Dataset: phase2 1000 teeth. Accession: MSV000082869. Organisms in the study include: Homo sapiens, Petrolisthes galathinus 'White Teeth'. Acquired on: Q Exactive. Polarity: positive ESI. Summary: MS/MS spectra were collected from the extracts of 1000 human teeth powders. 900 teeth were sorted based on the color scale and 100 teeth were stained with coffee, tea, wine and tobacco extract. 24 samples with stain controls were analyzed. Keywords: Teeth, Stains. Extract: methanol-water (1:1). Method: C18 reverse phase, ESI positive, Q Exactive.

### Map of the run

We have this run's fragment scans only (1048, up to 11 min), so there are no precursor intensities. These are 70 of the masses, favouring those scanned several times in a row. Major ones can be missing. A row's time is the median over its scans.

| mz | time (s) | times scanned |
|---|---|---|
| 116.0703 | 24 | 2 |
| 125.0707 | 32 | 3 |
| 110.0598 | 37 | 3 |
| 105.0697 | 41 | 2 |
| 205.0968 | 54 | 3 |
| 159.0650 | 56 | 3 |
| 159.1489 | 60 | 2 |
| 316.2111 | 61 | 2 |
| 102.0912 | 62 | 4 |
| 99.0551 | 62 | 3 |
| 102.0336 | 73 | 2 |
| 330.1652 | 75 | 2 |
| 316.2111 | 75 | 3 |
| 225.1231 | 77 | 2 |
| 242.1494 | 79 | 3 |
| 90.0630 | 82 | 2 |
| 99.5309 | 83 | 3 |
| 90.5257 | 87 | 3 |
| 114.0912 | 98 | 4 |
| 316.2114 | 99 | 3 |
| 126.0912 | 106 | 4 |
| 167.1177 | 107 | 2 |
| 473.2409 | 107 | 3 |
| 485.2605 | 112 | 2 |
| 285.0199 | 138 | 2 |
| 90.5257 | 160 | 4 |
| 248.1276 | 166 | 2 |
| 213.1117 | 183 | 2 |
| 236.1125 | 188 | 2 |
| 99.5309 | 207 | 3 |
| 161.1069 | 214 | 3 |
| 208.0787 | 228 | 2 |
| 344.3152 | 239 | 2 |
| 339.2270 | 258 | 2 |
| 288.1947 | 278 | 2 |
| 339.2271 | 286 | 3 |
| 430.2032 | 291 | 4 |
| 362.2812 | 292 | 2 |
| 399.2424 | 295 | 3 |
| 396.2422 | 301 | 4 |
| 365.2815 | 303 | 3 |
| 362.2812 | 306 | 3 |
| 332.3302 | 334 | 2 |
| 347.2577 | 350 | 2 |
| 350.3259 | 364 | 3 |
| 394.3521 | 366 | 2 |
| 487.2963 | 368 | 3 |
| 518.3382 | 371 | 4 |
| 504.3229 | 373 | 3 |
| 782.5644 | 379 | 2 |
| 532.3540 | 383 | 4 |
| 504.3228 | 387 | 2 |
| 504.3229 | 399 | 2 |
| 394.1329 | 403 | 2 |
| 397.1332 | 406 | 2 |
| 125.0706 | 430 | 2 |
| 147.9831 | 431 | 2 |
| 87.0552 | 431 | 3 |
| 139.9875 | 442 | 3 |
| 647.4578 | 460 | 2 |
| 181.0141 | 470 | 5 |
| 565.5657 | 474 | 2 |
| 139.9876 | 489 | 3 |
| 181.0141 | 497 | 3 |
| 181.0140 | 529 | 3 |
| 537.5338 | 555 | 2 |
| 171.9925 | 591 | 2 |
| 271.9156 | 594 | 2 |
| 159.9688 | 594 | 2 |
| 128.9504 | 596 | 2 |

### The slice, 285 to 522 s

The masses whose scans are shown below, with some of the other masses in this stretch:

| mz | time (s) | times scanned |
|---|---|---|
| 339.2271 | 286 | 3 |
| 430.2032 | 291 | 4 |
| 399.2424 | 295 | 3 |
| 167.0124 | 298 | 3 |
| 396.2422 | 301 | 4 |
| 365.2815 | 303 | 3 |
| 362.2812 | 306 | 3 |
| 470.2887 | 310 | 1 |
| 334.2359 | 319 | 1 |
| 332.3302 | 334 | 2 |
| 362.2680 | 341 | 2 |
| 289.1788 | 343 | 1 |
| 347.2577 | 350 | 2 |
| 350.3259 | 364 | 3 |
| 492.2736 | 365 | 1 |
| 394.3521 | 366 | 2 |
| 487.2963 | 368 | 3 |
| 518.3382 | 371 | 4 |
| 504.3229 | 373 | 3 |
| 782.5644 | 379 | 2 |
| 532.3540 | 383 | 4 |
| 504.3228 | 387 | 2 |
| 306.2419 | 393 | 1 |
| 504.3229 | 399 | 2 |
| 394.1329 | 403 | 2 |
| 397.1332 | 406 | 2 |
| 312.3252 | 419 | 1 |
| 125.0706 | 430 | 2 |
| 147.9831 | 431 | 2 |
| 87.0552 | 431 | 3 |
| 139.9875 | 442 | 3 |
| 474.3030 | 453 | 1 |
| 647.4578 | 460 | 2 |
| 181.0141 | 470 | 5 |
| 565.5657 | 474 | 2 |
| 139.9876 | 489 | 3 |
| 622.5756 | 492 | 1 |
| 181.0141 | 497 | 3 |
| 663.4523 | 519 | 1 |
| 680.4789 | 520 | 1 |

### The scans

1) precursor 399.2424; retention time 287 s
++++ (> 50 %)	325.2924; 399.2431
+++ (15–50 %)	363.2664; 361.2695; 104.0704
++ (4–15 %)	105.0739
Losses from the precursor: HCl to 363.2664. Low-mass fragments fit 104.0704 C4H10NO2+.

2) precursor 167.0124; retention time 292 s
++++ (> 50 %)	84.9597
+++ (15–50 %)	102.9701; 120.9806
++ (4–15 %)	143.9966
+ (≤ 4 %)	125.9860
Reads as inorganic or metal-containing ion.

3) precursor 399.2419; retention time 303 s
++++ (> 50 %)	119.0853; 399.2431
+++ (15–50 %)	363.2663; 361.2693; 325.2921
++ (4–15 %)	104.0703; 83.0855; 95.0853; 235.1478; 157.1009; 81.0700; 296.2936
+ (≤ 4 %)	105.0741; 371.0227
Losses from the precursor: HCl to 363.2663. Low-mass fragments fit 119.0853 C9H11+, 104.0703 C4H10NO2+, 95.0853 C7H11+, 83.0855 C6H11+.

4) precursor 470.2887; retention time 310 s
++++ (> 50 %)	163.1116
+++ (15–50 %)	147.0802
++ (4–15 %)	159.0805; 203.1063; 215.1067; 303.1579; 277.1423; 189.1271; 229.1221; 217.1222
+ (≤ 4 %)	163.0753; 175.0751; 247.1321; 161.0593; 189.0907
The ion is C28H40NO5+.
Assigned peaks: 147.0802: C10H11O+; 159.0805: C11H11O+; 163.1116: C11H15O+; 189.1271: C13H17O+; 203.1063: C13H15O2+; 215.1067: C14H15O2+; 217.1222: C14H17O2+; 229.1221: C15H17O2+; 277.1423: C16H21O4+ (C12H19NO lost); 303.1579: C18H23O4+ (C10H17NO lost)

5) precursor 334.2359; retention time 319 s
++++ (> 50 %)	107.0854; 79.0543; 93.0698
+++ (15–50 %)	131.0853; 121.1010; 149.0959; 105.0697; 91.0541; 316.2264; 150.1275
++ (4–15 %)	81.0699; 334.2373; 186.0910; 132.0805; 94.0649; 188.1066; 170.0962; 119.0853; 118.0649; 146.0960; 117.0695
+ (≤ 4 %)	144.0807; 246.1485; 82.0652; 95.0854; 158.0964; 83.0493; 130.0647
Likely formula C20H31NO3 ([M+H]+, ion C20H32NO3+).
Assigned peaks: 79.0543: C6H7+; 81.0699: C6H9+; 91.0541: C7H7+; 93.0698: C7H9+; 94.0649: C6H8N+; 105.0697: C8H9+; 107.0854: C8H11+; 117.0695: C9H9+; 118.0649: C8H8N+; 119.0853: C9H11+; 121.1010: C9H13+; 131.0853: C10H11+; 132.0805: C9H10N+; 146.0960: C10H12N+ (C10H20O3 lost); 149.0959: C10H13O+ (C10H19NO2 lost); 150.1275: C10H16N+ (C10H16O3 lost); 170.0962: C12H12N+; 188.1066: C12H14NO+ (C8H18O2 lost); 316.2264: C20H30NO2+ (H2O lost); 334.2373: C20H32NO3+ precursor

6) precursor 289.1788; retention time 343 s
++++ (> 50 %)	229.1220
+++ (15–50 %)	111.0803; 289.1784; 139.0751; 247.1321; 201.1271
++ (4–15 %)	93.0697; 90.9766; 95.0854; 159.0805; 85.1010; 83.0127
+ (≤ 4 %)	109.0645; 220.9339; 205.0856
The ion is C18H25O3+.
Assigned peaks: 83.0127: C4H3O2+; 85.1010: C6H13+; 93.0697: C7H9+ (C11H16O3 lost); 95.0854: C7H11+ (C11H14O3 lost); 111.0803: C7H11O+ (C11H14O2 lost); 139.0751: C8H11O2+ (C10H14O lost); 159.0805: C11H11O+ (C7H14O2 lost); 201.1271: C14H17O+ (C4H8O2 lost); 229.1220: C15H17O2+ (C3H8O lost); 247.1321: C15H19O3+ (C3H6 lost); 289.1784: C18H25O3+ precursor

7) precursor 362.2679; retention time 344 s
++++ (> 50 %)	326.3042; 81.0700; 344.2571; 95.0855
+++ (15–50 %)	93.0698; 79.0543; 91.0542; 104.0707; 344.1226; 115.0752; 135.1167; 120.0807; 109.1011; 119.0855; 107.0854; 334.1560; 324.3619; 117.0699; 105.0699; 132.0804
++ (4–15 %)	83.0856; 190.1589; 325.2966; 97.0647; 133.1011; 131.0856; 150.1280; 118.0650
The ion is C22H36NO3+.
Assigned peaks: 79.0543: C6H7+; 81.0700: C6H9+; 83.0856: C6H11+; 91.0542: C7H7+; 93.0698: C7H9+; 95.0855: C7H11+; 97.0647: C6H9O+; 104.0707: C4H10NO2+; 105.0699: C8H9+; 107.0854: C8H11+; 109.1011: C8H13+; 115.0752: C6H11O2+; 117.0699: C9H9+; 118.0650: C8H8N+; 119.0855: C9H11+; 120.0807: C8H10N+; 131.0856: C10H11+; 132.0804: C9H10N+; 133.1011: C10H13+; 135.1167: C10H15+; 150.1280: C10H16N+; 190.1589: C13H20N+ (C9H16O3 lost); 344.2571: C22H34NO2+ (H2O lost)

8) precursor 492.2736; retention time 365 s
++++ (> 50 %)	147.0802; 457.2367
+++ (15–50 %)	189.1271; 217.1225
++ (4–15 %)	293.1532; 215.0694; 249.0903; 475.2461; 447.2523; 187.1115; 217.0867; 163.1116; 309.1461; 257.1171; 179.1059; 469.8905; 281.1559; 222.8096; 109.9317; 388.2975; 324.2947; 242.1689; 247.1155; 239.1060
Likely formula C30H34O5 ([M+NH4]+, ion C30H38NO5+).
Assigned peaks: 147.0802: C10H11O+; 163.1116: C11H15O+; 179.1059: C11H15O2+; 187.1115: C13H15O+; 189.1271: C13H17O+; 215.0694: C13H11O3+; 217.1225: C14H17O2+; 239.1060: C16H15O2+; 249.0903: C17H13O2+; 257.1171: C16H17O3+; 293.1532: C20H21O2+ (C10H17NO3 lost); 447.2523: C29H35O4+ (CH3NO lost); 457.2367: C30H33O4+ (H2O + NH3 lost); 475.2461: C30H35O5+ (NH3 lost)

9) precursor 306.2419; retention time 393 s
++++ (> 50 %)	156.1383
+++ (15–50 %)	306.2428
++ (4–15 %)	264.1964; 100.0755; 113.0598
The ion is C19H32NO2+.
Assigned peaks: 100.0755: C5H10NO+; 113.0598: C6H9O2+ (C13H23N lost); 156.1383: C9H18NO+ (C10H14O lost); 306.2428: C19H32NO2+ precursor

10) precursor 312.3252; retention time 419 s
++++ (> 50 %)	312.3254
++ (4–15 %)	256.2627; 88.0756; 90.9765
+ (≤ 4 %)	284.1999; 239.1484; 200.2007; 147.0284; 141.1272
Likely formula C20H41NO ([M+H]+, ion C20H42NO+).
Ranked candidates for C20H41NO [M+H]+: Palmitamide, N-isobutyl-, CCCCCCCCCCCCCCCC(=O)NCC(C)C (0.10); N-butylhexadecanamide, CCCCCCCCCCCCCCCC(=O)NCCCC (0.05); something else (0.85)
Assigned peaks: 88.0756: C4H10NO+; 141.1272: C9H17O+ (C11H25N lost); 200.2007: C12H26NO+ (C8H16 lost); 256.2627: C16H34NO+ (C4H8 lost); 312.3254: C20H42NO+ precursor

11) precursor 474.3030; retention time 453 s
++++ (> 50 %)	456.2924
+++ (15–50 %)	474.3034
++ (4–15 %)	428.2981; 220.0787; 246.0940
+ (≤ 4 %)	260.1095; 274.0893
Losses from the precursor: H2O to 456.2924, CH2O2 to 428.2981. Ranked ion formulas (unconfirmed): C22H45NNaO8+, score 0.55; C28H44NO3S+, score 0.45. The first would be C22H45NO8 as [M+Na]+. Assuming C22H45NNaO8+: fragments: 456.2924 C22H43NNaO7+, 428.2981 C21H43NNaO6+, 246.0940 C8H17NNaO6+, 220.0787 C6H15NNaO6+.

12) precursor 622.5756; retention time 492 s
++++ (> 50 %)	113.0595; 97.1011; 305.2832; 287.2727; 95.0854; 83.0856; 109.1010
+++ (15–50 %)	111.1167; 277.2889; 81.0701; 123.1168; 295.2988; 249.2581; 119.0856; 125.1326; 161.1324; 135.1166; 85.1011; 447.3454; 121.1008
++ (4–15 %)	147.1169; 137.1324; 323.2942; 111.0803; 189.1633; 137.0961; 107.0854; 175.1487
Tentative composition C39H76NO4+. This ion alone may not settle the call.
Assigned peaks: 81.0701: C6H9+; 83.0856: C6H11+; 85.1011: C6H13+; 95.0854: C7H11+; 97.1011: C7H13+; 107.0854: C8H11+; 109.1010: C8H13+; 111.0803: C7H11O+; 111.1167: C8H15+; 113.0595: C6H9O2+; 119.0856: C9H11+; 121.1008: C9H13+; 123.1168: C9H15+; 125.1326: C9H17+; 135.1166: C10H15+; 137.0961: C9H13O+; 137.1324: C10H17+; 147.1169: C11H15+; 161.1324: C12H17+; 175.1487: C13H19+; 189.1633: C14H21+; 249.2581: C18H33+; 277.2889: C20H37+; 287.2727: C21H35+; 295.2988: C20H39O+; 305.2832: C21H37O+; 323.2942: C21H39O2+

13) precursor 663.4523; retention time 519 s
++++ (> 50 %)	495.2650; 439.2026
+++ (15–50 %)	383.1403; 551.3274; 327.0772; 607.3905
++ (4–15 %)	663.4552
The ion is C42H64O4P+. Class: Organic phosphoric acids and derivatives.
Assigned peaks: 327.0772: C18H16O4P+; 383.1403: C22H24O4P+; 439.2026: C26H32O4P+; 495.2650: C30H40O4P+ (C12H24 lost); 551.3274: C34H48O4P+ (C8H16 lost); 607.3905: C38H56O4P+ (C4H8 lost); 663.4552: C42H64O4P+ precursor

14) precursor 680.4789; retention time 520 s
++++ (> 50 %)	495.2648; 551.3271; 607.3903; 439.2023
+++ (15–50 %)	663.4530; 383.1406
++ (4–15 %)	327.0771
[M+NH4]+ of C42H63O4P, probably Tris(2,4-di-tert-butylphenyl)phosphate, CC(C)(C)c1ccc(OP(=O)(Oc2ccc(C(C)(C)C)cc2C(C)(C)C)Oc2ccc(C(C)(C)C)cc2C(C)(C)C)c(C(C)(C)C)c1.
Ranked candidates for C42H63O4P [M+NH4]+: Tris(2,4-di-tert-butylphenyl)phosphate, CC(C)(C)c1ccc(OP(=O)(Oc2ccc(C(C)(C)C)cc2C(C)(C)C)Oc2ccc(C(C)(C)C)cc2C(C)(C)C)c(C(C)(C)C)c1 (0.84); something else (0.16)
Assigned peaks: 327.0771: C18H16O4P+; 383.1406: C22H24O4P+; 439.2023: C26H32O4P+; 495.2648: C30H40O4P+ (C12H27N lost); 551.3271: C34H48O4P+ (C8H19N lost); 607.3903: C38H56O4P+ (C4H11N lost); 663.4530: C42H64O4P+ (NH3 lost)

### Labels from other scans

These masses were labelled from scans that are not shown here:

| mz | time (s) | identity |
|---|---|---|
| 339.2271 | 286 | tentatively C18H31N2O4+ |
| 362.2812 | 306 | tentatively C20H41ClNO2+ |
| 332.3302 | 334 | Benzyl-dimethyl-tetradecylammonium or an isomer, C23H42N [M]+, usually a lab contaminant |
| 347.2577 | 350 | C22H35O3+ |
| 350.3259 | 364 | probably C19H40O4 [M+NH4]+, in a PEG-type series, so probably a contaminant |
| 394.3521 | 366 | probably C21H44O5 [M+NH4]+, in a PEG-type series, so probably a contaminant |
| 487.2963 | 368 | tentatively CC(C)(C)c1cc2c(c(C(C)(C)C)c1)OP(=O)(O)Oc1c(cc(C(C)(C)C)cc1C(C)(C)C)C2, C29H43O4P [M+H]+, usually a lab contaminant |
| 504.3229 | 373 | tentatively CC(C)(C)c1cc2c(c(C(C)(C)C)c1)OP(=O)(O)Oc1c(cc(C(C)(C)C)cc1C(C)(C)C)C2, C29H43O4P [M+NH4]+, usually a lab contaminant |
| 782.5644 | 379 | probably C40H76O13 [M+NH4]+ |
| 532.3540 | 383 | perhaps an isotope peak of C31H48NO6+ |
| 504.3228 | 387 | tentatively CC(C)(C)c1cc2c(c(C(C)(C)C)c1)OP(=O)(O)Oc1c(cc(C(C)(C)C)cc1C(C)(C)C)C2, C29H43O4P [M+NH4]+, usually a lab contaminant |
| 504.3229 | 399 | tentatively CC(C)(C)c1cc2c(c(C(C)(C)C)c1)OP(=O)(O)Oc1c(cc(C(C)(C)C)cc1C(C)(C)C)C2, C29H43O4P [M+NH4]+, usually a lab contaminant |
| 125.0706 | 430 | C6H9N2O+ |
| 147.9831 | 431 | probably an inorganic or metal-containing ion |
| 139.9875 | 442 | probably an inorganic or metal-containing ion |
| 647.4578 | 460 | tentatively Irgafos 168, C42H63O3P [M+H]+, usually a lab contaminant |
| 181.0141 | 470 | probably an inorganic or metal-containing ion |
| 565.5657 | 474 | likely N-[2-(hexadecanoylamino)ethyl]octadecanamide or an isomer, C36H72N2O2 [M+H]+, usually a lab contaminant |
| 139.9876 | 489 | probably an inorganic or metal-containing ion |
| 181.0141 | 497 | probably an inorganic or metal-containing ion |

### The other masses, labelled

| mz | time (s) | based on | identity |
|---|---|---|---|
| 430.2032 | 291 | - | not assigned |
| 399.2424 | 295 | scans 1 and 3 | not assigned |
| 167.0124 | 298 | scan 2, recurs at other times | probably an inorganic or metal-containing ion (perhaps background, or a peak's tail) |
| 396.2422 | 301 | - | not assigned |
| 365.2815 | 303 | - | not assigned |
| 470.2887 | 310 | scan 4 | C28H40NO5+ |
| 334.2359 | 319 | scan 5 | probably C20H31NO3 [M+H]+ |
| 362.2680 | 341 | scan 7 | C22H36NO3+ |
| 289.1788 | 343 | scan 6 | C18H25O3+ |
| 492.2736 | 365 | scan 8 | probably C30H34O5 [M+NH4]+ |
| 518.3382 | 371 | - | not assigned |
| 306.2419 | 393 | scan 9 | C19H32NO2+ |
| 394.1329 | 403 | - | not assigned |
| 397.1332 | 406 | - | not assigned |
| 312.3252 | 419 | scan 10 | probably C20H41NO [M+H]+ |
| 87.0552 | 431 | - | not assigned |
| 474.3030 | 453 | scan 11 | not assigned |
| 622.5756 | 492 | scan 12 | tentatively C39H76NO4+ |
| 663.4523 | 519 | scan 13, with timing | probably [M+H]+ of the molecule that gives 680.4789 (likely Tris(2,4-di-tert-butylphenyl)phosphate), usually a lab contaminant |
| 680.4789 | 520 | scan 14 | likely Tris(2,4-di-tert-butylphenyl)phosphate, C42H63O4P [M+NH4]+, usually a lab contaminant |

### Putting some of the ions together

- At 520 s, 2 masses probably come from one molecule, likely Tris(2,4-di-tert-butylphenyl)phosphate (C42H63O4P), usually a lab contaminant: 680.4789 [M+NH4]+ and 663.4523 [M+H]+.